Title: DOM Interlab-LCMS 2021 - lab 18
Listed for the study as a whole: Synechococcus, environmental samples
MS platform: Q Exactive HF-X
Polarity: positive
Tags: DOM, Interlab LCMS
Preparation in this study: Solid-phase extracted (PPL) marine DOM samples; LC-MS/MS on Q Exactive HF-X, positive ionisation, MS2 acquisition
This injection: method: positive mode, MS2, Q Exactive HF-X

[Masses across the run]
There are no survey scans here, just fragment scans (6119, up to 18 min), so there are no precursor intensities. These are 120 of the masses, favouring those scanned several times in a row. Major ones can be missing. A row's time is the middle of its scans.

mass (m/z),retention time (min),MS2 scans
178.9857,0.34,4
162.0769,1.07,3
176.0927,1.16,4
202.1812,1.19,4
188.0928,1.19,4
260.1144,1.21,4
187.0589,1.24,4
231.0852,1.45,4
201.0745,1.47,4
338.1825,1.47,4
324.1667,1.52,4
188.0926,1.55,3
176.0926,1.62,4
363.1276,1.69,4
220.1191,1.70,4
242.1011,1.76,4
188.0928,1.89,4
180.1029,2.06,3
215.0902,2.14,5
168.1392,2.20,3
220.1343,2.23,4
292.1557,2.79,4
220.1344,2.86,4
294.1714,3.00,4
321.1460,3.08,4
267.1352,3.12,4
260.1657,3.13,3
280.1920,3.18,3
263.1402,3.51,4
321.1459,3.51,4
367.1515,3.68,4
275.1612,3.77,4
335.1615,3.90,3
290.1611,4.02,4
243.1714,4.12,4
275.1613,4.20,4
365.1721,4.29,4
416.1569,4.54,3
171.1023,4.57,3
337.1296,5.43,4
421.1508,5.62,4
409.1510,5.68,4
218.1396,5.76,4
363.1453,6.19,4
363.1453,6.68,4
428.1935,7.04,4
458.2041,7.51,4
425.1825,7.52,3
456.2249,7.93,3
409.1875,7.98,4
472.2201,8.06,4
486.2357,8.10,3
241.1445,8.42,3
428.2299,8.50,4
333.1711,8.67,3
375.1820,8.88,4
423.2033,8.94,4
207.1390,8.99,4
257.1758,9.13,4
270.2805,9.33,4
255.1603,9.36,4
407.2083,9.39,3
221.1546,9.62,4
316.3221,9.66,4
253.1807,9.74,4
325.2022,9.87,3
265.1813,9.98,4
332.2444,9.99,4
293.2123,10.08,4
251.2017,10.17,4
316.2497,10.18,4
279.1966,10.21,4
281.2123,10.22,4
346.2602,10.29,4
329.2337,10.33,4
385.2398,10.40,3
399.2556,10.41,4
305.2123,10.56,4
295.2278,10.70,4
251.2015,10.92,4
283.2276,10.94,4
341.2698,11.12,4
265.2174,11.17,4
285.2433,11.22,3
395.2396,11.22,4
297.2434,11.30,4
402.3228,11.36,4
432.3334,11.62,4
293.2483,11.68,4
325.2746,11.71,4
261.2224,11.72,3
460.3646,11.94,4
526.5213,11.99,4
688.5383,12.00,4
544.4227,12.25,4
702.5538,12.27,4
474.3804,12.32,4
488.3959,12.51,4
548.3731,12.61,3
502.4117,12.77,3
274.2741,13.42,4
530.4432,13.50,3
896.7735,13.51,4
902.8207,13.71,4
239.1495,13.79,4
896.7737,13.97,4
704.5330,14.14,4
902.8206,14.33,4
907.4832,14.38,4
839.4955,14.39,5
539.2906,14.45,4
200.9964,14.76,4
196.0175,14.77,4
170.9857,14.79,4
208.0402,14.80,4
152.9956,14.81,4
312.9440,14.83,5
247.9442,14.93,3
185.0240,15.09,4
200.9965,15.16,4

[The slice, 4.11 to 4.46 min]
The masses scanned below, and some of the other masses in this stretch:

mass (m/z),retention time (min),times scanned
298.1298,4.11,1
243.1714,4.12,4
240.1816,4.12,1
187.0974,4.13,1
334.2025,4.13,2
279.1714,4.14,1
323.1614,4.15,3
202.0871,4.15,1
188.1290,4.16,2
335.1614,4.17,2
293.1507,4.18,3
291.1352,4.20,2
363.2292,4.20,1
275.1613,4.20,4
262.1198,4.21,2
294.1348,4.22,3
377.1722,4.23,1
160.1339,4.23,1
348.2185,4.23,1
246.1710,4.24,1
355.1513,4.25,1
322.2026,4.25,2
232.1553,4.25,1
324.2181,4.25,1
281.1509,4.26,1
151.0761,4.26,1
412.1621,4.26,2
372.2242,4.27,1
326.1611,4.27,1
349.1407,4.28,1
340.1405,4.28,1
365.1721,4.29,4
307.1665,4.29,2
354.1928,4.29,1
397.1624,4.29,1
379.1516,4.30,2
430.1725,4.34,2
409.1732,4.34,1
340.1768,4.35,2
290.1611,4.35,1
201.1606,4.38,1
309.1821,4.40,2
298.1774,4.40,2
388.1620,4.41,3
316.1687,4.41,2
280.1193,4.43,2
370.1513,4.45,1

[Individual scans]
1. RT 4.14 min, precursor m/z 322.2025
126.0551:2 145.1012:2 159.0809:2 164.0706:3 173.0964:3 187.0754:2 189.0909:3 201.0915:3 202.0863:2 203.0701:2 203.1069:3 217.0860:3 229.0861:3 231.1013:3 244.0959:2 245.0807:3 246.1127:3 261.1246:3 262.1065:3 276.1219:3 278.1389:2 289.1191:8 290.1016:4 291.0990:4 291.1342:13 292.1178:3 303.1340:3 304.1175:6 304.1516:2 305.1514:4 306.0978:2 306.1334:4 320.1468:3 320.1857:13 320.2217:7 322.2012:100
Ion C18H28NO4+, likely [M+NH4]+ of C18H24O4; structure open.

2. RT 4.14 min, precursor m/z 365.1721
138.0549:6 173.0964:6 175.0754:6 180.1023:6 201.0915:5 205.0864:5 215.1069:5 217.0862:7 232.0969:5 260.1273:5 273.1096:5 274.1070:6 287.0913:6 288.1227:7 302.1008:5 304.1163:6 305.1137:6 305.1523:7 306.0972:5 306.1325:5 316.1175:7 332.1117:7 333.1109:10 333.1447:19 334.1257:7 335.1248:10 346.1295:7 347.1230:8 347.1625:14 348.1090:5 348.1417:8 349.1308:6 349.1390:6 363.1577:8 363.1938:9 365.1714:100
Tentative composition C18H25N2O6+.
Assigned peaks: 138.0549 C7H8NO2+ | 173.0964 C12H13O+ | 175.0754 C11H11O2+ | 180.1023 C10H14NO2+ | 201.0915 C13H13O2+ | 205.0864 C12H13O3+ | 215.1069 C14H15O2+ | 217.0862 C13H13O3+ | 232.0969 C13H14NO3+ | 260.1273 C15H18NO3+ | 273.1096 C11H17N2O6+ | 274.1070 C15H16NO4+ | 287.0913 C16H15O5+ | 288.1227 C16H18NO4+ | 305.1137 C15H17N2O5+ | 306.0972 C15H16NO6+ | 316.1175 C17H18NO5+ | 333.1447 C17H21N2O5+ | 335.1248 C16H19N2O6+ | 347.1625 C18H23N2O5+ | 349.1390 C17H21N2O6+ | 365.1714 C18H25N2O6+ precursor

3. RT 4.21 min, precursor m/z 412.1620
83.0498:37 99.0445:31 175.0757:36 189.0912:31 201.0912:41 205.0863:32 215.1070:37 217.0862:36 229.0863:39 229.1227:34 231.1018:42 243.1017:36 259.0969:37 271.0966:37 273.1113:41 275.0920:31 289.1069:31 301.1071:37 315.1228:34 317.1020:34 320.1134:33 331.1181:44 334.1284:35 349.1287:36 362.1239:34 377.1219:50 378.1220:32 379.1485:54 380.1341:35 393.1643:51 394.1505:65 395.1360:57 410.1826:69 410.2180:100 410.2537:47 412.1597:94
Tentative composition C19H26NO9+. This scan alone may not settle the call.
Assigned peaks: 83.0498 C5H7O+ | 99.0445 C5H7O2+ | 175.0757 C11H11O2+ | 189.0912 C12H13O2+ | 201.0912 C13H13O2+ | 205.0863 C12H13O3+ | 215.1070 C14H15O2+ | 217.0862 C13H13O3+ | 229.0863 C14H13O3+ | 229.1227 C15H17O2+ | 231.1018 C14H15O3+ | 243.1017 C15H15O3+ | 259.0969 C15H15O4+ | 271.0966 C16H15O4+ | 273.1113 C16H17O4+ | 275.0920 C15H15O5+ | 289.1069 C16H17O5+ | 301.1071 C17H17O5+ | 315.1228 C18H19O5+ | 317.1020 C17H17O6+ | 320.1134 C16H18NO6+ | 331.1181 C18H19O6+ | 334.1284 C17H20NO6+ | 349.1287 C18H21O7+ | 362.1239 C18H20NO7+ | 377.1219 C19H21O8+ | 380.1341 C18H22NO8+ | 394.1505 C19H24NO8+ | 395.1360 C19H23O9+ | 412.1597 C19H26NO9+ precursor

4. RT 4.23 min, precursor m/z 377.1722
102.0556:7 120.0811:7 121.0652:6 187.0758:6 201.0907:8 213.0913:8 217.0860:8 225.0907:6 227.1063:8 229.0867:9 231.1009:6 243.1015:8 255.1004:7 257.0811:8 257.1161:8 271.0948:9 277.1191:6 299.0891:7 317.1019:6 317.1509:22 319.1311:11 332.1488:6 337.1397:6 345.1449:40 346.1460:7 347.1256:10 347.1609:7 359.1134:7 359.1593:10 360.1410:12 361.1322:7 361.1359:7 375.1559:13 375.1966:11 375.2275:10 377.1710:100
Tentative composition C19H25N2O6+.
Assigned peaks: 102.0556 C4H8NO2+ | 120.0811 C8H10N+ | 121.0652 C8H9O+ | 187.0758 C12H11O2+ | 201.0907 C13H13O2+ | 213.0913 C14H13O2+ | 217.0860 C13H13O3+ | 225.0907 C15H13O2+ | 227.1063 C15H15O2+ | 229.0867 C14H13O3+ | 231.1009 C14H15O3+ | 243.1015 C15H15O3+ | 257.0811 C15H13O4+ | 277.1191 C14H17N2O4+ | 317.1019 C17H17O6+ | 317.1509 C17H21N2O4+ | 319.1311 C16H19N2O5+ | 332.1488 C18H22NO5+ | 337.1397 C16H21N2O6+ | 345.1449 C18H21N2O5+ | 347.1256 C17H19N2O6+ | 347.1609 C18H23N2O5+ | 359.1593 C19H23N2O5+ | 377.1710 C19H25N2O6+ precursor

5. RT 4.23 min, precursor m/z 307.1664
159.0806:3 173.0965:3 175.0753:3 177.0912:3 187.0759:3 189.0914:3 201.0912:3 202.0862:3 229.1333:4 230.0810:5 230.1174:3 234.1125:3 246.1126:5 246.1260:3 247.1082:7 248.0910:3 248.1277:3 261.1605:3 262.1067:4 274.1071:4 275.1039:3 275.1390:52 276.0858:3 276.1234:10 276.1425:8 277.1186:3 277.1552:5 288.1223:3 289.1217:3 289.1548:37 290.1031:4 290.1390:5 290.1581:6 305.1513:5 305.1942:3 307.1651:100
The ion is C16H23N2O4+.
Assigned peaks: 159.0806 C11H11O+ | 173.0965 C12H13O+ | 175.0753 C11H11O2+ | 177.0912 C11H13O2+ | 187.0759 C12H11O2+ | 189.0914 C12H13O2+ | 201.0912 C13H13O2+ | 202.0862 C12H12NO2+ | 229.1333 C14H17N2O+ | 230.0810 C13H12NO3+ | 230.1174 C14H16NO2+ | 234.1125 C13H16NO3+ | 246.1126 C14H16NO3+ | 247.1082 C13H15N2O3+ | 248.0910 C13H14NO4+ | 248.1277 C14H18NO3+ | 261.1605 C15H21N2O2+ | 262.1067 C14H16NO4+ | 275.1390 C15H19N2O3+ | 276.1234 C15H18NO4+ | 277.1186 C14H17N2O4+ | 277.1552 C15H21N2O3+ | 289.1548 C16H21N2O3+ | 290.1390 C16H20NO4+ | 307.1651 C16H23N2O4+ precursor

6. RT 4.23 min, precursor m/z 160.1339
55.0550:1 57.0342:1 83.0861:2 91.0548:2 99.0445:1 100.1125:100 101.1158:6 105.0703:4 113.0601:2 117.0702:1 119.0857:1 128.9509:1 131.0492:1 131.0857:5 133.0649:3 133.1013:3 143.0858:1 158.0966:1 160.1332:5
The ion is C8H18NO2+.
Assigned peaks: 100.1125 C6H14N+ | 160.1332 C8H18NO2+ precursor

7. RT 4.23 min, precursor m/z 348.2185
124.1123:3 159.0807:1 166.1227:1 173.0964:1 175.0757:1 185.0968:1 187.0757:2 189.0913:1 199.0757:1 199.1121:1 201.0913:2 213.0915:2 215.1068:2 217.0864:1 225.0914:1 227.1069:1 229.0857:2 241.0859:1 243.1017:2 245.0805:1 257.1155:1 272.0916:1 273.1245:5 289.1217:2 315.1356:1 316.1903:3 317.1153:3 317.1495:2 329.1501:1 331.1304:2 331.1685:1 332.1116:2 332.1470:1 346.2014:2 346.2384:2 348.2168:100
Tentative composition C20H30NO4+.

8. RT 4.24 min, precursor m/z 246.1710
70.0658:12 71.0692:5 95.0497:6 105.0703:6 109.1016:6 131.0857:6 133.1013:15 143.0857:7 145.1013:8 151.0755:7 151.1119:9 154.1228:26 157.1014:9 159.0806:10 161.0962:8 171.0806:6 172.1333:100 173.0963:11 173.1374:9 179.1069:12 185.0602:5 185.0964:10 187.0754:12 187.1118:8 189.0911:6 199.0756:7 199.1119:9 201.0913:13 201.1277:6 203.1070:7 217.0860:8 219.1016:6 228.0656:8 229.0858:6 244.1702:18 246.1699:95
Tentative composition C12H24NO4+.
Assigned peaks: 70.0658 C4H8N+ | 95.0497 C6H7O+ | 105.0703 C8H9+ | 109.1016 C8H13+ | 131.0857 C10H11+ | 133.1013 C10H13+ | 143.0857 C11H11+ | 145.1013 C11H13+ | 151.0755 C9H11O2+ | 151.1119 C10H15O+ | 154.1228 C9H16NO+ | 157.1014 C12H13+ | 161.0962 C11H13O+ | 172.1333 C9H18NO2+ | 179.1069 C11H15O2+ | 246.1699 C12H24NO4+ precursor

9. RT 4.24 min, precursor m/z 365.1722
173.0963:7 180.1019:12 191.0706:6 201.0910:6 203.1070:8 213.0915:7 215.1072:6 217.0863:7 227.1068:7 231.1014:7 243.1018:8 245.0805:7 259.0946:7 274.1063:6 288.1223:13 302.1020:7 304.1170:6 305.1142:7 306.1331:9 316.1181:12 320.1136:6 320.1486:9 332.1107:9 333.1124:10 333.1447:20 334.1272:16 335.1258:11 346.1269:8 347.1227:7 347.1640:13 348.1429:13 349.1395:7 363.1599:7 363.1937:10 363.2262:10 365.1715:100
Ion C18H25N2O6+, likely [M+NH4]+ of C18H21NO6; structure open.
Assigned peaks: 173.0963 C12H13O+ | 180.1019 C10H14NO2+ | 191.0706 C11H11O3+ | 201.0910 C13H13O2+ | 203.1070 C13H15O2+ | 213.0915 C14H13O2+ | 215.1072 C14H15O2+ | 217.0863 C13H13O3+ | 227.1068 C15H15O2+ | 231.1014 C14H15O3+ | 243.1018 C15H15O3+ | 245.0805 C14H13O4+ | 259.0946 C10H15N2O6+ | 288.1223 C16H18NO4+ | 302.1020 C16H16NO5+ | 304.1170 C16H18NO5+ | 305.1142 C15H17N2O5+ | 306.1331 C16H20NO5+ | 316.1181 C17H18NO5+ | 320.1136 C16H18NO6+ | 320.1486 C17H22NO5+ | 333.1447 C17H21N2O5+ | 335.1258 C16H19N2O6+ | 349.1395 C17H21N2O6+ | 365.1715 C18H25N2O6+ precursor

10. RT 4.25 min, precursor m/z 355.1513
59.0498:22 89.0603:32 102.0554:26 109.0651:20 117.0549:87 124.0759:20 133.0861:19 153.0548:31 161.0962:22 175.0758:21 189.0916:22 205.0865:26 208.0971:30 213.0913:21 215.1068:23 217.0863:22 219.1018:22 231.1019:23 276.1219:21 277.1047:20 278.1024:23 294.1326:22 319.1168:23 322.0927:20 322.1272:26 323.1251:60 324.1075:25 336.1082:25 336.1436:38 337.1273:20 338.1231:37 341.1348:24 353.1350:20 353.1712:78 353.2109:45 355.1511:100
Tentative composition C16H23N2O7+.
Assigned peaks: 59.0498 C3H7O+ | 89.0603 C4H9O2+ | 102.0554 C4H8NO2+ | 109.0651 C7H9O+ | 117.0549 C5H9O3+ | 124.0759 C7H10NO+ | 133.0861 C6H13O3+ | 153.0548 C8H9O3+ | 161.0962 C11H13O+ | 175.0758 C11H11O2+ | 189.0916 C12H13O2+ | 205.0865 C12H13O3+ | 208.0971 C11H14NO3+ | 213.0913 C14H13O2+ | 215.1068 C14H15O2+ | 217.0863 C13H13O3+ | 219.1018 C13H15O3+ | 231.1019 C14H15O3+ | 277.1047 C10H17N2O7+ | 278.1024 C14H16NO5+ | 294.1326 C15H20NO5+ | 323.1251 C15H19N2O6+ | 324.1075 C15H18NO7+ | 338.1231 C16H20NO7+ | 341.1348 C15H21N2O7+ | 355.1511 C16H23N2O7+ precursor

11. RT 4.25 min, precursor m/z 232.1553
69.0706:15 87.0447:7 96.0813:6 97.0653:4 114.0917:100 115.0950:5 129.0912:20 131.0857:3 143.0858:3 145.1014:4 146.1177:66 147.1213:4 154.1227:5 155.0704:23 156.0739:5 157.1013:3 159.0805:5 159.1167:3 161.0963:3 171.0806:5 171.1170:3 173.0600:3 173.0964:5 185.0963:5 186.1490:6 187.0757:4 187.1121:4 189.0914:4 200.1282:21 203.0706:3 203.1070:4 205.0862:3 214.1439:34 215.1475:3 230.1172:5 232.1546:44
The ion is C11H22NO4+.
Assigned peaks: 69.0706 C5H9+ | 87.0447 C4H7O2+ | 96.0813 C6H10N+ | 97.0653 C6H9O+ | 114.0917 C6H12NO+ | 129.0912 C7H13O2+ | 146.1177 C7H16NO2+ | 154.1227 C9H16NO+ | 155.0704 C8H11O3+ | 186.1490 C10H20NO2+ | 200.1282 C10H18NO3+ | 214.1439 C11H20NO3+ | 232.1546 C11H22NO4+ precursor

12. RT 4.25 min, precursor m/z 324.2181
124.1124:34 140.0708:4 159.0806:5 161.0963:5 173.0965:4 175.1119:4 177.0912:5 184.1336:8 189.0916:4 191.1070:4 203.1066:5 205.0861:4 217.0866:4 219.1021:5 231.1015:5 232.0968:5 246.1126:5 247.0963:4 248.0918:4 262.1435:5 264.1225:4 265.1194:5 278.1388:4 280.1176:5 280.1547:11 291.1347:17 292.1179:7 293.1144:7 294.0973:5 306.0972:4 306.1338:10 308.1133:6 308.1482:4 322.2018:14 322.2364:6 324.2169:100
Tentative composition C18H30NO4+.

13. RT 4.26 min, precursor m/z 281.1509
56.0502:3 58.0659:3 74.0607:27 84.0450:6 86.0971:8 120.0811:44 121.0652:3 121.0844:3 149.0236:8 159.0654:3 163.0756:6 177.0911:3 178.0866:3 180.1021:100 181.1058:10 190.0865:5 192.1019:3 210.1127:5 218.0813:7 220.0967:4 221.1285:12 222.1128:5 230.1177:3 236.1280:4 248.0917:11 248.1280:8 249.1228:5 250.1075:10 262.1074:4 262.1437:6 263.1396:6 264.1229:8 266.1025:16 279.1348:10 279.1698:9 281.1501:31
Ion C14H21N2O4+, likely [M+H]+ of C14H20N2O4; structure open.
Assigned peaks: 74.0607 C3H8NO+ | 84.0450 C4H6NO+ | 86.0971 C5H12N+ | 120.0811 C8H10N+ | 149.0236 C8H5O3+ | 163.0756 C10H11O2+ | 180.1021 C10H14NO2+ | 190.0865 C11H12NO2+ | 210.1127 C11H16NO3+ | 218.0813 C12H12NO3+ | 220.0967 C12H14NO3+ | 221.1285 C12H17N2O2+ | 222.1128 C12H16NO3+ | 249.1228 C13H17N2O3+ | 250.1075 C13H16NO4+ | 263.1396 C14H19N2O3+ | 264.1229 C14H18NO4+ | 281.1501 C14H21N2O4+ precursor
Ranked candidates for C14H20N2O4 [M+H]+: COC(=O)C(Cc1ccccc1)NC(=O)C(N)C(C)O (in silico) (21%) | none of these (79%)

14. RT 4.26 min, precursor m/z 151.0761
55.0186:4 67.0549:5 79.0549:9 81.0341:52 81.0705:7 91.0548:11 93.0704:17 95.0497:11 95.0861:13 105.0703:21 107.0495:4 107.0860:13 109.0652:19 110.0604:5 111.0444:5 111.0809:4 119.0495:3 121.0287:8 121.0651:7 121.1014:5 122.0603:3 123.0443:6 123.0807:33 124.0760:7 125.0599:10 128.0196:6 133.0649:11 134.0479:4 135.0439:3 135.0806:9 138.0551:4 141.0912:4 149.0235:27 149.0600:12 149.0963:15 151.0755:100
The ion is C9H11O2+.
Assigned peaks: 55.0186 C3H3O+ | 67.0549 C5H7+ | 79.0549 C6H7+ | 81.0341 C5H5O+ | 81.0705 C6H9+ | 91.0548 C7H7+ | 93.0704 C7H9+ | 95.0497 C6H7O+ | 95.0861 C7H11+ | 105.0703 C8H9+ | 107.0495 C7H7O+ | 107.0860 C8H11+ | 109.0652 C7H9O+ | 111.0444 C6H7O2+ | 119.0495 C8H7O+ | 121.0287 C7H5O2+ | 121.0651 C8H9O+ | 123.0443 C7H7O2+ | 123.0807 C8H11O+ | 125.0599 C7H9O2+ | 133.0649 C9H9O+ | 135.0439 C8H7O2+ | 151.0755 C9H11O2+ precursor

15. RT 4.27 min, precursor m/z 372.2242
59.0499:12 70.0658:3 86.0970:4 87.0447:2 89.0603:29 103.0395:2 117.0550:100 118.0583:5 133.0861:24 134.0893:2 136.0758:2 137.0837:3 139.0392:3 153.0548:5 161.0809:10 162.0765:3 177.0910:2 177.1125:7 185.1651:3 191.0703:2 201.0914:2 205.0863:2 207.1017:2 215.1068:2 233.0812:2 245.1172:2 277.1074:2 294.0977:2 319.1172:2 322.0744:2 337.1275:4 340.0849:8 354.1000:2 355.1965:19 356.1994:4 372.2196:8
[M+NH4]+ of C15H30O9, probably COC(=O)COCCOCCOCCOCCOCCOCCO.
Assigned peaks: 59.0499 C3H7O+ | 89.0603 C4H9O2+ from *CCOCCO | 117.0550 C5H9O3+ | 133.0861 C6H13O3+ from *CCOCCOCCO | 153.0548 C8H9O3+ | 161.0809 C7H13O4+ | 177.1125 C8H17O4+ from *CCOCCOCCOCCO | 355.1965 C15H31O9+ | 372.2196 C15H34NO9+ precursor
Ranked candidates for C15H30O9 [M+NH4]+: COC(=O)COCCOCCOCCOCCOCCOCCO (71%) | O=C(O)CCOCCOCCOCCOCCOCCOCCO (5%) | none of these (24%)

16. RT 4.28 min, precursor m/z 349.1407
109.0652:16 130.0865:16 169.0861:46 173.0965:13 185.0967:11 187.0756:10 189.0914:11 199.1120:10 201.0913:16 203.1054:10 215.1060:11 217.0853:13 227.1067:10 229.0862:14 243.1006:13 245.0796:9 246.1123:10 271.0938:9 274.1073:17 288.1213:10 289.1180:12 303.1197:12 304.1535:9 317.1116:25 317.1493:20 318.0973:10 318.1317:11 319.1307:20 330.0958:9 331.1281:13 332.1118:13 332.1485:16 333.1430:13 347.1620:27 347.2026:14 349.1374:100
Appears at about the same time as scan 1, and the two masses fit one molecule, C18H24O4, as [M+NH4]+ there and [M+2Na-H]+ here. From this scan alone: Tentative composition C17H21N2O6+.
Assigned peaks: 109.0652 C7H9O+ | 130.0865 C6H12NO2+ | 169.0861 C9H13O3+ | 173.0965 C12H13O+ | 185.0967 C13H13O+ | 187.0756 C12H11O2+ | 189.0914 C12H13O2+ | 199.1120 C14H15O+ | 201.0913 C13H13O2+ | 215.1060 C14H15O2+ | 217.0853 C13H13O3+ | 227.1067 C15H15O2+ | 229.0862 C14H13O3+ | 246.1123 C14H16NO3+ | 271.0938 C11H15N2O6+ | 274.1073 C15H16NO4+ | 289.1180 C15H17N2O4+ | 318.0973 C16H16NO6+ | 319.1307 C16H19N2O5+ | 331.1281 C17H19N2O5+ | 332.1118 C17H18NO6+ | 349.1374 C17H21N2O6+ precursor
Ranked candidates for C17H17NO6 [M+NH4]+: COC(=O)C1CCC(C(=O)ON2C(=O)c3ccccc3C2=O)CC1 (13%) | none of these (87%)

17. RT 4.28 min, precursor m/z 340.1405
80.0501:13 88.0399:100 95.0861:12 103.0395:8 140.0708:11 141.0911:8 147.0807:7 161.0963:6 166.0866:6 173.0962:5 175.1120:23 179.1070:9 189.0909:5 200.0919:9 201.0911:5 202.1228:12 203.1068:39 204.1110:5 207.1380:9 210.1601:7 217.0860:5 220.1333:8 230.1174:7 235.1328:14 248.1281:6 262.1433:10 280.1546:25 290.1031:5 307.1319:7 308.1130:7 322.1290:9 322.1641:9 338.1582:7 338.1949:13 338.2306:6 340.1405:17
Tentative composition C16H22NO7+.
Assigned peaks: 80.0501 C5H6N+ | 88.0399 C3H6NO2+ | 95.0861 C7H11+ | 103.0395 C4H7O3+ | 140.0708 C7H10NO2+ | 141.0911 C8H13O2+ | 147.0807 C10H11O+ | 161.0963 C11H13O+ | 166.0866 C9H12NO2+ | 173.0962 C12H13O+ | 175.1120 C12H15O+ | 179.1070 C11H15O2+ | 189.0909 C12H13O2+ | 200.0919 C9H14NO4+ | 201.0911 C13H13O2+ | 202.1228 C13H16NO+ | 203.1068 C13H15O2+ | 207.1380 C13H19O2+ | 217.0860 C13H13O3+ | 220.1333 C13H18NO2+ | 230.1174 C14H16NO2+ | 235.1328 C14H19O3+ | 248.1281 C14H18NO3+ | 262.1433 C15H20NO3+ | 290.1031 C15H16NO5+ | 308.1130 C15H18NO6+ | 322.1290 C16H20NO6+ | 340.1405 C16H22NO7+ precursor

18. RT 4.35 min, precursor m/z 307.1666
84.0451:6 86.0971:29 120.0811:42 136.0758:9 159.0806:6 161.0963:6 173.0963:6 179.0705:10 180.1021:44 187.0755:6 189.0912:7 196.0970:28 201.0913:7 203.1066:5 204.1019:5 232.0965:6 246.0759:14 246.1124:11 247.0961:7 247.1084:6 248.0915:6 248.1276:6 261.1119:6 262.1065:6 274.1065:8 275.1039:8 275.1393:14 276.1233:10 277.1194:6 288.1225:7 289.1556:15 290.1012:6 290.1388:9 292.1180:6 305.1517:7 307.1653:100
The ion is C16H23N2O4+.
Assigned peaks: 84.0451 C4H6NO+ | 86.0971 C5H12N+ | 120.0811 C8H10N+ | 136.0758 C8H10NO+ | 159.0806 C11H11O+ | 161.0963 C11H13O+ | 173.0963 C12H13O+ | 179.0705 C10H11O3+ | 180.1021 C10H14NO2+ | 187.0755 C12H11O2+ | 189.0912 C12H13O2+ | 196.0970 C10H14NO3+ | 201.0913 C13H13O2+ | 203.1066 C13H15O2+ | 204.1019 C12H14NO2+ | 232.0965 C13H14NO3+ | 246.1124 C14H16NO3+ | 247.0961 C14H15O4+ | 247.1084 C13H15N2O3+ | 248.0915 C13H14NO4+ | 248.1276 C14H18NO3+ | 261.1119 C15H17O4+ | 262.1065 C14H16NO4+ | 275.1393 C15H19N2O3+ | 276.1233 C15H18NO4+ | 277.1194 C14H17N2O4+ | 289.1556 C16H21N2O3+ | 290.1388 C16H20NO4+ | 307.1653 C16H23N2O4+ precursor

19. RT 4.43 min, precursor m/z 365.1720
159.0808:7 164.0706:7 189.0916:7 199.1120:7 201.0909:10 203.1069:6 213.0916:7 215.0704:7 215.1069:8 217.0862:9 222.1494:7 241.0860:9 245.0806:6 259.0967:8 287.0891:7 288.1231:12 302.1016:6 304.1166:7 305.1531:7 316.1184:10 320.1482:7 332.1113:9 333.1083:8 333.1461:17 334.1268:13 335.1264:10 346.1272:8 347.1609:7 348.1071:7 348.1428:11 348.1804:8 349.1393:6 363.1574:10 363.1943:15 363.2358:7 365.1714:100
Tentative composition C18H25N2O6+.
Assigned peaks: 159.0808 C11H11O+ | 164.0706 C9H10NO2+ | 189.0916 C12H13O2+ | 199.1120 C14H15O+ | 201.0909 C13H13O2+ | 203.1069 C13H15O2+ | 213.0916 C14H13O2+ | 215.0704 C13H11O3+ | 215.1069 C14H15O2+ | 217.0862 C13H13O3+ | 222.1494 C13H20NO2+ | 241.0860 C15H13O3+ | 245.0806 C14H13O4+ | 259.0967 C15H15O4+ | 288.1231 C16H18NO4+ | 302.1016 C16H16NO5+ | 316.1184 C17H18NO5+ | 320.1482 C17H22NO5+ | 333.1461 C17H21N2O5+ | 335.1264 C16H19N2O6+ | 347.1609 C18H23N2O5+ | 349.1393 C17H21N2O6+ | 365.1714 C18H25N2O6+ precursor

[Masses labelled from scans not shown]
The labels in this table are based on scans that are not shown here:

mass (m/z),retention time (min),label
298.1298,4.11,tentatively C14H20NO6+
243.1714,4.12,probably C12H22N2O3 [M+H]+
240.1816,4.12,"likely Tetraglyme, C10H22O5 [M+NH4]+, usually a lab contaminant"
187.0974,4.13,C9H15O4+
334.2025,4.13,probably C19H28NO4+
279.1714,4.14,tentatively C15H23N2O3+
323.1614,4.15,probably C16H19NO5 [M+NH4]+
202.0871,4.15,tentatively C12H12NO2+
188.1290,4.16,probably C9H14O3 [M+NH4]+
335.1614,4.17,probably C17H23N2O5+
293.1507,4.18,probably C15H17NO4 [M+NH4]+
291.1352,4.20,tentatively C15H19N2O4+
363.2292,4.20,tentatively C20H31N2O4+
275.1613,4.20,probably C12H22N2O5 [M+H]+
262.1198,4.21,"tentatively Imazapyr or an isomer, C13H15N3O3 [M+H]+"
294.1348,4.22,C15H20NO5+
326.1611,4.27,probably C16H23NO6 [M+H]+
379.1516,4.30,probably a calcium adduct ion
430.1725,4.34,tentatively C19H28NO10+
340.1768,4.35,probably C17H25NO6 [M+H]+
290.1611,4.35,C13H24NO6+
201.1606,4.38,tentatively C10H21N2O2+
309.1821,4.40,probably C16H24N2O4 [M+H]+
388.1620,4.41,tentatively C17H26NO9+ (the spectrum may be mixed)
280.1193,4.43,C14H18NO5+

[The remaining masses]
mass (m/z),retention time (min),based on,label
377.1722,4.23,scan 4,tentatively C19H25N2O6+
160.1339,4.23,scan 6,C8H18NO2+
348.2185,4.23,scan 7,tentatively C20H30NO4+
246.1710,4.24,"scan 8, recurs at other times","tentatively C12H24NO4+ (perhaps background, or a peak's tail)"
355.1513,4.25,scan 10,tentatively C16H23N2O7+
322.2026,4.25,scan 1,probably C18H24O4 [M+NH4]+
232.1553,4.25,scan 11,C11H22NO4+
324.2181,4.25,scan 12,tentatively C18H30NO4+
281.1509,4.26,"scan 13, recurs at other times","probably C14H20N2O4 [M+H]+ (perhaps background, or a peak's tail)"
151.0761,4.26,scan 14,C9H11O2+
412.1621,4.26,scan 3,tentatively C19H26NO9+
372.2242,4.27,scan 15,"likely COC(=O)COCCOCCOCCOCCOCCOCCO, C15H30O9 [M+NH4]+, usually a lab contaminant"
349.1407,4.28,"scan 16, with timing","tentatively C17H21N2O6+, though it may just be [M+2Na-H]+ of the molecule that gives 322.2026 (C18H24O4)"
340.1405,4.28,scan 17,tentatively C16H22NO7+
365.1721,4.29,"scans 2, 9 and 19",probably C18H21NO6 [M+NH4]+
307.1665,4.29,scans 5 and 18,C16H23N2O4+
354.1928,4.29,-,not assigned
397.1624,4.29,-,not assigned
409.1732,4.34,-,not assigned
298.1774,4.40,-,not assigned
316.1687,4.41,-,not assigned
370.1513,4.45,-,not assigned